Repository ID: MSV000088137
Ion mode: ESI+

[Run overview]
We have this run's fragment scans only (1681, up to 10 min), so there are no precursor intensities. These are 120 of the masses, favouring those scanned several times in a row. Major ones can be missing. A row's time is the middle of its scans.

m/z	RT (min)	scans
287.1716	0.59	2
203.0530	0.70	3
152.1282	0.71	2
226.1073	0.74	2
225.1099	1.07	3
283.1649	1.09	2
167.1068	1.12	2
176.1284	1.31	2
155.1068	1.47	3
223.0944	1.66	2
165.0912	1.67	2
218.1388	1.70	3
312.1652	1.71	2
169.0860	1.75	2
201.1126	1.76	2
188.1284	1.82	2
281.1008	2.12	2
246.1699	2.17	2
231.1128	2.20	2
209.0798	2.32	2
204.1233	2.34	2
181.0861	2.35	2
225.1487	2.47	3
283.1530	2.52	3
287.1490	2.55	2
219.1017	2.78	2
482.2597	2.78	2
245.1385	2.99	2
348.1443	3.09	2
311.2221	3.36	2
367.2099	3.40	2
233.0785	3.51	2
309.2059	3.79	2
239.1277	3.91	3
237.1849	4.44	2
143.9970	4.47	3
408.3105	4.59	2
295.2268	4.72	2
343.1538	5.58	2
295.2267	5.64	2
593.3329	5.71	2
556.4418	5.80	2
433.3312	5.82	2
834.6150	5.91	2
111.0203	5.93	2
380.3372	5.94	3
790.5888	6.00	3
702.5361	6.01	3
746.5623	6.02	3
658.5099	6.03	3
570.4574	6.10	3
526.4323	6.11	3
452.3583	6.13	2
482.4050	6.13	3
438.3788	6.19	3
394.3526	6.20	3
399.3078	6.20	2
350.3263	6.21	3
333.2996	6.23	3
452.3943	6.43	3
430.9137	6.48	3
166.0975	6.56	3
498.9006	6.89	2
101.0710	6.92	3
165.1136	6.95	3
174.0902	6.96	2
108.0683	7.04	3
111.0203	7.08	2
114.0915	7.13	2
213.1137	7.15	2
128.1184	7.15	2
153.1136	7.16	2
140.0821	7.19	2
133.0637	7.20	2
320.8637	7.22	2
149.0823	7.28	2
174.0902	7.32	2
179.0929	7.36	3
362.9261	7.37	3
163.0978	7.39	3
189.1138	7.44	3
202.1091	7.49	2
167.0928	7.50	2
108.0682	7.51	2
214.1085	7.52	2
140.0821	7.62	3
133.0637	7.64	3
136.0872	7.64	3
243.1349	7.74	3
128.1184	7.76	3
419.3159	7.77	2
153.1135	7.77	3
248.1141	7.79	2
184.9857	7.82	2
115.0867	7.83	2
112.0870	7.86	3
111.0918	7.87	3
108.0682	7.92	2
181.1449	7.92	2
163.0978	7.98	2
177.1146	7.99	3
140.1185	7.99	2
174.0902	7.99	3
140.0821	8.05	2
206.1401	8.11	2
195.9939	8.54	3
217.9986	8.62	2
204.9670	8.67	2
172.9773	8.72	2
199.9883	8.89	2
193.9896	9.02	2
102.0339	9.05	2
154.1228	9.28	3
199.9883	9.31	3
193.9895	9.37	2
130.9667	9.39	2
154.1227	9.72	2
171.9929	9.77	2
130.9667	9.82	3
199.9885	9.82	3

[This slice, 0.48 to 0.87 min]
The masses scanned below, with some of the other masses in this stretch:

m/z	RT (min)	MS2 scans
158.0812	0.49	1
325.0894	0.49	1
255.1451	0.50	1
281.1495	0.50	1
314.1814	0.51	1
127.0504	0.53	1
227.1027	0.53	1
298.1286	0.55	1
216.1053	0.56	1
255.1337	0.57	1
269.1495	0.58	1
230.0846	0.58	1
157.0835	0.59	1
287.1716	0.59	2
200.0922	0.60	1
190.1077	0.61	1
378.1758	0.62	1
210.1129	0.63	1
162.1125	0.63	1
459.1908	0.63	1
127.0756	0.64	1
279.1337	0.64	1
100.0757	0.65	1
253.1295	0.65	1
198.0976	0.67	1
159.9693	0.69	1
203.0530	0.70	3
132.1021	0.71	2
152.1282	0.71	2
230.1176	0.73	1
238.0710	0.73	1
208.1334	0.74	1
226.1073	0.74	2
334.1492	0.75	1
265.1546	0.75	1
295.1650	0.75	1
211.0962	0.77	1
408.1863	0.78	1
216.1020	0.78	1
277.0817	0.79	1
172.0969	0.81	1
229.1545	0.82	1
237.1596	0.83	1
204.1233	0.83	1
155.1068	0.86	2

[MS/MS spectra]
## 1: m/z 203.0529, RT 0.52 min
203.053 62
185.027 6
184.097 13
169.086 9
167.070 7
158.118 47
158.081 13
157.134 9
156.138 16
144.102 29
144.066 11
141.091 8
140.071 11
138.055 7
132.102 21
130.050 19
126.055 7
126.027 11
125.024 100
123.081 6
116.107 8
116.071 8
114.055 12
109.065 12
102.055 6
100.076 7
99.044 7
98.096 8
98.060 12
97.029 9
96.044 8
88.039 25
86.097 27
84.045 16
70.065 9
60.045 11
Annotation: Fragments with one fitting formula: 138.055 C7H8NO2+, 130.050 C5H8NO3+, 126.055 C6H8NO2+, 98.060 C5H8NO+, 96.044 C5H6NO+, 84.045 C4H6NO+, 60.045 C2H6NO+. Possible markers: 84.045 (glutamate or glutamine fragment). No formula scored well. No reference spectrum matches.

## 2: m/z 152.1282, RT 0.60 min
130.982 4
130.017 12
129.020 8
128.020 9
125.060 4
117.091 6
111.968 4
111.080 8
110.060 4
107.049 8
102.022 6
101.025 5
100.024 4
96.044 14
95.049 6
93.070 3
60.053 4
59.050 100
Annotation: C6H18NO3+; most likely C6H14O3 as [M+NH4]+. No structure assigned. Likely class: Organooxygen compounds.
Peak assignments: 117.091 C6H13O2+ loss of H2O + NH3; 59.050 C3H7O+
Candidates for C6H14O3 [M+NH4]+, with the chance of each: poly(propylene glycol) macromolecule, CC(O)COC(C)CO: 11%; 1,1'-oxydi-2-propanol, CC(O)COCC(C)O: 7%; other: 82%

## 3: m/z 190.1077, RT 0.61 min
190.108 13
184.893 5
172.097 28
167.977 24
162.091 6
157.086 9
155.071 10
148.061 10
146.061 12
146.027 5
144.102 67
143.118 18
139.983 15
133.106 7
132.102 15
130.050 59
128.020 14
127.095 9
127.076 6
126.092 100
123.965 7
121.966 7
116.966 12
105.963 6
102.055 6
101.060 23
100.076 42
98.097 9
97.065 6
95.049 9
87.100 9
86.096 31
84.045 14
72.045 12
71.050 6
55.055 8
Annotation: The ion is C8H16NO4+. Likely class: Carboxylic acids and derivatives.
Peak assignments: 190.108 C8H16NO4+ precursor; 172.097 C8H14NO3+ loss of H2O; 155.071 C8H11O3+ loss of H2O + NH3; 148.061 C5H10NO4+ loss of C3H6; 144.102 C7H14NO2+ loss of CH2O2; 132.102 C6H14NO2+ loss of C2H2O2; 130.050 C5H8NO3+ loss of C3H8O; 127.076 C7H11O2+ loss of CH5NO2; 126.092 C7H12NO+ loss of CH2O2 + H2O; 102.055 C4H8NO2+ loss of C4H8O2; 101.060 C5H9O2+ loss of C3H7NO2; 100.076 C5H10NO+ loss of C3H6O3; 98.097 C6H12N+ loss of C2H4O4; 97.065 C6H9O+ loss of C2H7NO3; 95.049 C6H7O+; 86.096 C5H12N+ loss of C3H4O4; 84.045 C4H6NO+ loss of C4H10O3; 72.045 C3H6NO+ loss of C5H10O3; 71.050 C4H7O+ loss of C4H9NO3; 55.055 C4H7+ loss of C4H9NO4

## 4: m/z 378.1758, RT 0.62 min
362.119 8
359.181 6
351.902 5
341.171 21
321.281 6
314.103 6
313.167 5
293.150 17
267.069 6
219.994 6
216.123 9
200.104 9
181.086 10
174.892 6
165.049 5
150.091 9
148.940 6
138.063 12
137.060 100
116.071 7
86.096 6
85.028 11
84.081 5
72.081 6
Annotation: Tentative composition C16H28NO9+.
Peak assignments: 216.123 C10H18NO4+ loss of C6H10O5; 181.086 C10H13O3+ loss of C6H15NO6; 150.091 C9H12NO+; 137.060 C8H9O2+; 85.028 C4H5O2+
Candidates for C16H24O9 [M+NH4]+, with the chance of each: COc1cc(OC2OC(CO)C(O)C(O)C2O)ccc1CC(O)CO: 17%; COc1cc(CC(O)CO)ccc1OC1OC(CO)C(O)C(O)C1O: 4%; other: 79%

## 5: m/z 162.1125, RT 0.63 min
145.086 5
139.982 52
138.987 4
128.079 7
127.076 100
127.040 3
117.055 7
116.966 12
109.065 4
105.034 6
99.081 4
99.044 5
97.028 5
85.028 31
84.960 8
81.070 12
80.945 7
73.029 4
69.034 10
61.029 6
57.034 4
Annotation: C7H16NO3+; most likely C7H12O3 as [M+NH4]+. No structure assigned.
Peak assignments: 145.086 C7H13O3+ loss of NH3; 127.076 C7H11O2+ loss of H2O + NH3; 117.055 C5H9O3+ loss of C2H7N; 99.044 C5H7O2+; 85.028 C4H5O2+; 81.070 C6H9+; 69.034 C4H5O+; 61.029 C2H5O2+ loss of C5H11NO

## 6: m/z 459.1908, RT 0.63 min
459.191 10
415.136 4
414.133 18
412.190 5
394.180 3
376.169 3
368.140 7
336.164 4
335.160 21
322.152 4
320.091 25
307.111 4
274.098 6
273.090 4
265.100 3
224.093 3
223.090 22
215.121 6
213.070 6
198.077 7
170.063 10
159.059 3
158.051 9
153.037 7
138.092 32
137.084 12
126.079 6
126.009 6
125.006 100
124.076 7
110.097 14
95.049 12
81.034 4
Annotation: C19H31N4O7S+; most likely C19H30N4O7S as [M+H]+. No structure assigned.
Peak assignments: 459.191 C19H31N4O7S+ precursor; 414.133 C17H24N3O7S+ loss of C2H7N; 335.160 C17H23N2O5+ loss of C2H8N2O2S; 320.091 C11H18N3O6S+ loss of C8H13NO; 307.111 C15H19N2O3S+ loss of C4H12N2O4; 273.090 C11H17N2O4S+ loss of C8H14N2O3; 223.090 C11H15N2OS+; 215.121 C10H19N2OS+; 198.077 C9H12NO4+; 170.063 C8H12NOS+; 153.037 C8H9OS+; 138.092 C8H12NO+; 137.084 C8H11NO+•; 125.006 C6H5OS+; 124.076 C7H10NO+; 110.097 C7H12N+; 95.049 C6H7O+

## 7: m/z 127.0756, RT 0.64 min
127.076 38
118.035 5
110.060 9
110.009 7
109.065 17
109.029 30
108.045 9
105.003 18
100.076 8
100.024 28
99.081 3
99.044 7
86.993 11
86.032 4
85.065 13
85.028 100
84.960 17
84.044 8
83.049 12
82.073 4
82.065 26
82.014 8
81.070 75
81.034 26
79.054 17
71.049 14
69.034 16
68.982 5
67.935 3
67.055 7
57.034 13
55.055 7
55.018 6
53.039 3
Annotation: Comes out with scan 5, and the two masses fit one molecule, C7H12O3, as [M+NH4]+ there and [M+H-H2O]+ here. The ion is then C7H11O2+.
Peak assignments: 127.076 C7H11O2+ precursor; 109.065 C7H9O+ loss of H2O; 99.044 C5H7O2+ loss of C2H4; 85.065 C5H9O+ loss of C2H2O; 85.028 C4H5O2+ loss of C3H6; 83.049 C5H7O+ loss of C2H4O; 81.070 C6H9+ loss of CH2O2; 81.034 C5H5O+ loss of C2H6O; 79.054 C6H7+ loss of CH4O2; 71.049 C4H7O+ loss of C3H4O; 69.034 C4H5O+ loss of C3H6O; 67.055 C5H7+ loss of C2H4O2; 57.034 C3H5O+ loss of C4H6O; 55.055 C4H7+ loss of C3H4O2; 55.018 C3H3O+ loss of C4H8O

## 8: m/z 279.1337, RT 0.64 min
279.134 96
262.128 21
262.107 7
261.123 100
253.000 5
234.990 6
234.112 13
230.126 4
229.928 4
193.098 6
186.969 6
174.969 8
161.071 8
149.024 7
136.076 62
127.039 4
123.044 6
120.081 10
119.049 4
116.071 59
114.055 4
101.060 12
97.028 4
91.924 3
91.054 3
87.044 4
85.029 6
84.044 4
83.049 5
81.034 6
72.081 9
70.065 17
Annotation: C14H19N2O4+; most likely C14H18N2O4 as [M+H]+. No structure assigned. Likely class: Carboxylic acids and derivatives.
Peak assignments: 279.134 C14H19N2O4+ precursor; 262.107 C14H16NO4+ loss of NH3; 261.123 C14H17N2O3+ loss of H2O; 234.112 C13H16NO3+ loss of CH3NO; 193.098 C10H13N2O2+ loss of C4H6O2; 161.071 C9H9N2O+ loss of C5H10O3; 149.024 C8H5O3+ loss of C6H14N2O; 136.076 C8H10NO+ loss of C6H9NO3; 127.039 C6H7O3+ loss of C8H12N2O; 123.044 C7H7O2+ loss of C7H12N2O2; 120.081 C8H10N+ loss of C6H9NO4; 116.071 C5H10NO2+ loss of C9H9NO2; 114.055 C5H8NO2+ loss of C9H11NO2; 101.060 C5H9O2+ loss of C9H10N2O2; 97.028 C5H5O2+ loss of C9H14N2O2; 87.044 C4H7O2+ loss of C10H12N2O2; 85.029 C4H5O2+ loss of C10H14N2O2; 83.049 C5H7O+ loss of C9H12N2O3; 81.034 C5H5O+ loss of C9H14N2O3; 72.081 C4H10N+; 70.065 C4H8N+

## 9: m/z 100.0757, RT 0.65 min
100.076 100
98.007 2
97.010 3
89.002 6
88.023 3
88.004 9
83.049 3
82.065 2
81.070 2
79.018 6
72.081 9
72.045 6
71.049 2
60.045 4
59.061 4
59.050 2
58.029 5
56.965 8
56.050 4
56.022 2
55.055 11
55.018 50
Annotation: The ion is C5H10NO+.
Peak assignments: 100.076 C5H10NO+ precursor; 83.049 C5H7O+ loss of NH3; 72.081 C4H10N+ loss of CO; 72.045 C3H6NO+ loss of C2H4; 60.045 C2H6NO+ loss of C3H4; 59.050 C3H7O+ loss of C2H3N; 58.029 C2H4NO+ loss of C3H6; 56.050 C3H6N+ loss of C2H4O; 55.055 C4H7+ loss of CH3NO; 55.018 C3H3O+ loss of C2H7N
Candidates for C5H9NO [M+H]+, with the chance of each: N,N-dimethylprop-2-enamide, C=CC(=O)N(C)C: 12%; other: 88%

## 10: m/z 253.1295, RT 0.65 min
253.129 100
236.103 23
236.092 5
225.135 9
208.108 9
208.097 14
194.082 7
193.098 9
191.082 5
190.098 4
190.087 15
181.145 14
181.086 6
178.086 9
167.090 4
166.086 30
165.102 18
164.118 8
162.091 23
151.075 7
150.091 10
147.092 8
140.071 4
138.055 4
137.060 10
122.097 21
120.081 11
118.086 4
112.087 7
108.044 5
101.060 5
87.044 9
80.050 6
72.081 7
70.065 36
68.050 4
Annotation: C11H17N4O3+; most likely C11H16N4O3 as [M+H]+. No structure assigned. Likely class: Carboxylic acids and derivatives.
Peak assignments: 253.129 C11H17N4O3+ precursor; 236.103 C11H14N3O3+ loss of NH3; 225.135 C10H17N4O2+ loss of CO; 208.108 C10H14N3O2+ loss of CH3NO; 194.082 C10H12NO3+ loss of CH5N3; 193.098 C10H13N2O2+ loss of CH4N2O; 191.082 C10H11N2O2+ loss of CH6N2O; 190.098 C10H12N3O+ loss of CH5NO2; 181.145 C9H17N4+ loss of C2O3; 178.086 C10H12NO2+ loss of CH5N3O; 166.086 C9H12NO2+ loss of C2H5N3O; 165.102 C9H13N2O+ loss of C2H4N2O2; 164.118 C9H14N3+ loss of C2H3NO3; 162.091 C10H12NO+ loss of CH5N3O2; 151.075 C9H11O2+ loss of C2H6N4O; 150.091 C9H12NO+ loss of C2H5N3O2; 147.092 C9H11N2+ loss of C2H6N2O3; 140.071 C7H10NO2+ loss of C4H7N3O; 138.055 C7H8NO2+ loss of C4H9N3O; 137.060 C8H9O2+ loss of C3H8N4O; 122.097 C8H12N+ loss of C3H5N3O3; 120.081 C8H10N+ loss of C3H7N3O3; 118.086 C5H12NO2+ loss of C6H5N3O; 112.087 C5H10N3+ loss of C6H7NO3; 108.044 C6H6NO+ loss of C5H11N3O2; 101.060 C5H9O2+ loss of C6H8N4O; 87.044 C4H7O2+ loss of C7H10N4O; 80.050 C5H6N+ loss of C6H11N3O3; 72.081 C4H10N+ loss of C7H7N3O3; 70.065 C4H8N+ loss of C7H9N3O3; 68.050 C4H6N+ loss of C7H11N3O3

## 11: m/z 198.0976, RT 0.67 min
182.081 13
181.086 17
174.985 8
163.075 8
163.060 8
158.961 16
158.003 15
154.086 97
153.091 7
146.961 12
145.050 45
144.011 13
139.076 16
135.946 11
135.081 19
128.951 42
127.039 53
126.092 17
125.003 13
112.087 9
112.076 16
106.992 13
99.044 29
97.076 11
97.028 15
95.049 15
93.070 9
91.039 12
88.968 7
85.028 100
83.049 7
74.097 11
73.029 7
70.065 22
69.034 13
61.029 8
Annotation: Tentative composition C6H16NO6+.

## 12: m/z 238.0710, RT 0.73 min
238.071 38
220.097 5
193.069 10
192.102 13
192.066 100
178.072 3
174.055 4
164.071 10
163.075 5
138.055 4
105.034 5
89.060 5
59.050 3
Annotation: C11H12NO5+; most likely C11H11NO5 as [M+H]+. No structure assigned.
Peak assignments: 238.071 C11H12NO5+ precursor; 192.066 C10H10NO3+ loss of CH2O2; 174.055 C10H8NO2+ loss of CH2O2 + H2O; 164.071 C9H10NO2+ loss of C2H2O3; 163.075 C10H11O2+ loss of CHNO3; 138.055 C7H8NO2+ loss of C4H4O3; 105.034 C7H5O+ loss of C4H7NO4

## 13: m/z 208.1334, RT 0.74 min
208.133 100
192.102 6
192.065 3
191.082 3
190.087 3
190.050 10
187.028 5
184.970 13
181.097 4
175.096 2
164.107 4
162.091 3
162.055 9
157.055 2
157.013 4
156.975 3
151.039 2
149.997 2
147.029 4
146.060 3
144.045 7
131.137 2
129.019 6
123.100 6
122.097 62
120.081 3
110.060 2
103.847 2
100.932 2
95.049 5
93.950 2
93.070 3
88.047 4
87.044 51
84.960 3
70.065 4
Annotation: The ion is C12H18NO2+.
Peak assignments: 208.133 C12H18NO2+ precursor; 192.102 C11H14NO2+ loss of CH4; 164.107 C10H14NO+ loss of C2H4O; 162.091 C10H12NO+ loss of C2H6O; 146.060 C9H8NO+; 122.097 C8H12N+ loss of C4H6O2; 120.081 C8H10N+ loss of C4H8O2; 95.049 C6H7O+ loss of C6H11NO; 93.070 C7H9+ loss of C5H9NO2; 87.044 C4H7O2+ loss of C8H11N; 70.065 C4H8N+ loss of C8H10O2
Candidates for C12H18NO2 [M]+, with the chance of each: 4-(2,4,6-trimethylpyridin-1-ium-1-yl)butanoic acid, Cc1cc(C)[n+](CCCC(=O)O)c(C)c1: 44%; other: 56%

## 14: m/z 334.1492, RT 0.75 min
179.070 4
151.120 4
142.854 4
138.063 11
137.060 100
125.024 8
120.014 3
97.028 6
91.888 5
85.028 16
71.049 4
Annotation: Likely 2-Hydroxy-4-(2-hydroxyethyl)phenyl-beta-D-glucopyranoside, OCCc1ccc(OC2OC(CO)C(O)C(O)C2O)c(O)c1 or a close isomer (C14H20O8, [M+NH4]+). Likely class: Organooxygen compounds.
Peak assignments: 179.070 C10H11O3+; 137.060 C8H9O2+ loss of C6H15NO6; 125.024 C6H5O3+; 97.028 C5H5O2+; 85.028 C4H5O2+
Candidates for C14H20O8 [M+NH4]+, with the chance of each: 2-Hydroxy-4-(2-hydroxyethyl)phenyl-beta-D-glucopyranoside, OCCc1ccc(OC2OC(CO)C(O)C(O)C2O)c(O)c1: 11%; Hydroxytyrosol 1-O-glucoside, OCC1OC(OCCc2ccc(O)c(O)c2)C(O)C(O)C1O: 8%; Cimidahurinine, OCCc1ccc(O)c(OC2OC(CO)C(O)C(O)C2O)c1: 5%; other: 76%

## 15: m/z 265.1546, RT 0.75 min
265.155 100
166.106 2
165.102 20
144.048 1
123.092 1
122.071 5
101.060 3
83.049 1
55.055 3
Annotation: The ion is C14H21N2O3+.
Peak assignments: 265.155 C14H21N2O3+ precursor; 165.102 C9H13N2O+ loss of C5H8O2; 123.092 C7H11N2+ loss of C7H10O3; 101.060 C5H9O2+ loss of C9H12N2O; 83.049 C5H7O+ loss of C9H14N2O2; 55.055 C4H7+

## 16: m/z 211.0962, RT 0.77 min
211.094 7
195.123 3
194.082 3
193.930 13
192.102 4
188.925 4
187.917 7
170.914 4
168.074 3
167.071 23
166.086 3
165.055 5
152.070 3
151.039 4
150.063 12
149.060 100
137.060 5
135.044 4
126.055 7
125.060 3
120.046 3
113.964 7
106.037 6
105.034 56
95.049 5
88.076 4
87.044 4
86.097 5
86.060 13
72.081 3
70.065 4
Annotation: The ion is C11H15O4+. Likely class: Benzene and substituted derivatives. May be an in-source fragment.
Peak assignments: 211.094 C11H15O4+ precursor; 167.071 C9H11O3+ loss of C2H4O; 165.055 C9H9O3+ loss of C2H6O; 151.039 C8H7O3+ loss of C3H8O; 149.060 C9H9O2+ loss of C2H6O2; 137.060 C8H9O2+ loss of C3H6O2; 105.034 C7H5O+ loss of C4H10O3; 95.049 C6H7O+ loss of C5H8O3; 87.044 C4H7O2+ loss of C7H8O2

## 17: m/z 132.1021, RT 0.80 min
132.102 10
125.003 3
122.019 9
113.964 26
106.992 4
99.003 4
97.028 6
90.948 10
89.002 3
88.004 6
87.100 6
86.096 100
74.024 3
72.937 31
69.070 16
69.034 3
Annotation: C6H14NO2+; most likely C6H13NO2 as [M+H]+. No structure assigned. Likely class: Carboxylic acids and derivatives.
Peak assignments: 132.102 C6H14NO2+ precursor; 86.096 C5H12N+ loss of CH2O2; 69.070 C5H9+ loss of CH5NO2
Candidates for C6H13NO2 [M+H]+, with the chance of each: Leucine, CC(C)CC(N)C(=O)O: 22%; Isoleucine, CCC(C)C(N)C(=O)O: 12%; Norleucine, CCCCC(N)C(=O)O: 5%; other: 61%

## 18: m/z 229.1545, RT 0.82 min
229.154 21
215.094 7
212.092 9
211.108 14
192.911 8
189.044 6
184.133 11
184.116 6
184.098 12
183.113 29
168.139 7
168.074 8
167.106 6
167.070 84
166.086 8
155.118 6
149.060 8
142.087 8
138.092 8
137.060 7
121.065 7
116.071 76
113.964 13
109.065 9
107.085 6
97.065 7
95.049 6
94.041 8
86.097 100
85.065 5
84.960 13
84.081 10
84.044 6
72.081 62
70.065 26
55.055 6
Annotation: C11H21N2O3+; most likely C11H20N2O3 as [M+H]+. No structure assigned. Likely class: Carboxylic acids and derivatives.
Peak assignments: 229.154 C11H21N2O3+ precursor; 184.133 C10H18NO2+ loss of CH3NO; 184.098 C9H14NO3+ loss of C2H7N; 183.113 C9H15N2O2+ loss of C2H6O; 168.139 C10H18NO+ loss of CH3NO2; 167.106 C10H15O2+ loss of CH6N2O; 166.086 C9H12NO2+; 155.118 C8H15N2O+ loss of C3H6O2; 142.087 C7H12NO2+ loss of C4H9NO; 138.092 C8H12NO+ loss of C3H9NO2; 137.060 C8H9O2+; 121.065 C8H9O+; 116.071 C5H10NO2+ loss of C6H11NO; 109.065 C7H9O+ loss of C4H12N2O2; 107.085 C8H11+ loss of C3H10N2O3; 97.065 C6H9O+ loss of C5H12N2O2; 95.049 C6H7O+ loss of C5H14N2O2; 86.097 C5H12N+ loss of C6H9NO3; 85.065 C5H9O+ loss of C6H12N2O2; 84.081 C5H10N+ loss of C6H11NO3; 84.044 C4H6NO+ loss of C7H15NO2; 72.081 C4H10N+ loss of C7H11NO3; 70.065 C4H8N+ loss of C7H13NO3; 55.055 C4H7+ loss of C7H14N2O3
Candidates for C11H20N2O3 [M+H]+, with the chance of each: Leucylproline, CC(C)CC(N)C(=O)N1CCCC1C(=O)O: 20%; other: 80%

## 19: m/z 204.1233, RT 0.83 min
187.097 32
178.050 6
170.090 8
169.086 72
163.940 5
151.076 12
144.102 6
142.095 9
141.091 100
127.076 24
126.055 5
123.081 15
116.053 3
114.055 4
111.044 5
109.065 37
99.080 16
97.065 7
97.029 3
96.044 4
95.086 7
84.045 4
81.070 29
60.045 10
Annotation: The ion is C9H18NO4+.
Peak assignments: 187.097 C9H15O4+ loss of NH3; 169.086 C9H13O3+ loss of H2O + NH3; 151.076 C9H11O2+ loss of 2 H2O + NH3; 141.091 C8H13O2+ loss of CH5NO2; 127.076 C7H11O2+ loss of C2H7NO2; 123.081 C8H11O+; 111.044 C6H7O2+; 109.065 C7H9O+; 99.080 C6H11O+ loss of C3H7NO3; 97.065 C6H9O+ loss of C3H9NO3; 95.086 C7H11+ loss of C2H7NO4; 81.070 C6H9+ loss of C3H9NO4

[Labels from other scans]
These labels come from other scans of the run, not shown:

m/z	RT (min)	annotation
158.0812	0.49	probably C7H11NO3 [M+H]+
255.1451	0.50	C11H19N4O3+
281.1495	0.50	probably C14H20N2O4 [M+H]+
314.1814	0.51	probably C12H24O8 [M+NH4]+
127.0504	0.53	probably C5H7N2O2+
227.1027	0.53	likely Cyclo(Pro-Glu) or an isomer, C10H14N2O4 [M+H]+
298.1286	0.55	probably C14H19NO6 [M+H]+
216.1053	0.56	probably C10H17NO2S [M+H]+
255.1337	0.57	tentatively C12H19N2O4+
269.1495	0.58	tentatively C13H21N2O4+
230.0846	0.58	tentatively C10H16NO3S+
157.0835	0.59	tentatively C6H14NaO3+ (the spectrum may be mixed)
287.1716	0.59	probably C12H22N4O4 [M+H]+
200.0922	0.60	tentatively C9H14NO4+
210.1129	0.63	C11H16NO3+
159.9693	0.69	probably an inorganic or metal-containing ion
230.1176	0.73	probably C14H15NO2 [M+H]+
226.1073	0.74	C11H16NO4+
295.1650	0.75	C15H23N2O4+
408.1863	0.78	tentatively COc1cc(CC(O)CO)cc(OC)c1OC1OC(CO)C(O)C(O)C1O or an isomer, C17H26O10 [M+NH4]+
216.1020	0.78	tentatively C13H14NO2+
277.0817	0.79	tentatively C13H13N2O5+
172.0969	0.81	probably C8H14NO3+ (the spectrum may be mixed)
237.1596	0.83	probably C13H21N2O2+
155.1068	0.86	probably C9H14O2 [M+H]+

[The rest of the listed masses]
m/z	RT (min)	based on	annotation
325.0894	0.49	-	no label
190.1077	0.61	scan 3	C8H16NO4+
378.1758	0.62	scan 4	tentatively C16H28NO9+
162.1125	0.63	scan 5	probably C7H12O3 [M+NH4]+
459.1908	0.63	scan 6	probably C19H30N4O7S [M+H]+
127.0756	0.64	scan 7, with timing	probably [M+H-H2O]+ of the molecule that gives 162.1125 (C7H12O3)
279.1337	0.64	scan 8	probably C14H18N2O4 [M+H]+
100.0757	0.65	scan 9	C5H10NO+
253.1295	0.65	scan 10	probably C11H16N4O3 [M+H]+
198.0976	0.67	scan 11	tentatively C6H16NO6+
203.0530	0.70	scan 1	no label
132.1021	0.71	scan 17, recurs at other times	probably C6H13NO2 [M+H]+ (perhaps background, or a peak's tail)
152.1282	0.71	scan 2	probably C6H14O3 [M+NH4]+
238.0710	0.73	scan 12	probably C11H11NO5 [M+H]+
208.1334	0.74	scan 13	C12H18NO2+
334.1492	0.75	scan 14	likely 2-Hydroxy-4-(2-hydroxyethyl)phenyl-beta-D-glucopyranoside or an isomer, C14H20O8 [M+NH4]+
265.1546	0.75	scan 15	C14H21N2O3+
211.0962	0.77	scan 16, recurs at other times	C11H15O4+ (perhaps background, or a peak's tail)
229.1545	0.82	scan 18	probably C11H20N2O3 [M+H]+
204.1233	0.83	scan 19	C9H18NO4+

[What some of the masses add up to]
- At 0.63 min, 2 masses probably come from one molecule, C7H12O3: 162.1125 [M+NH4]+ and 127.0756 [M+H-H2O]+.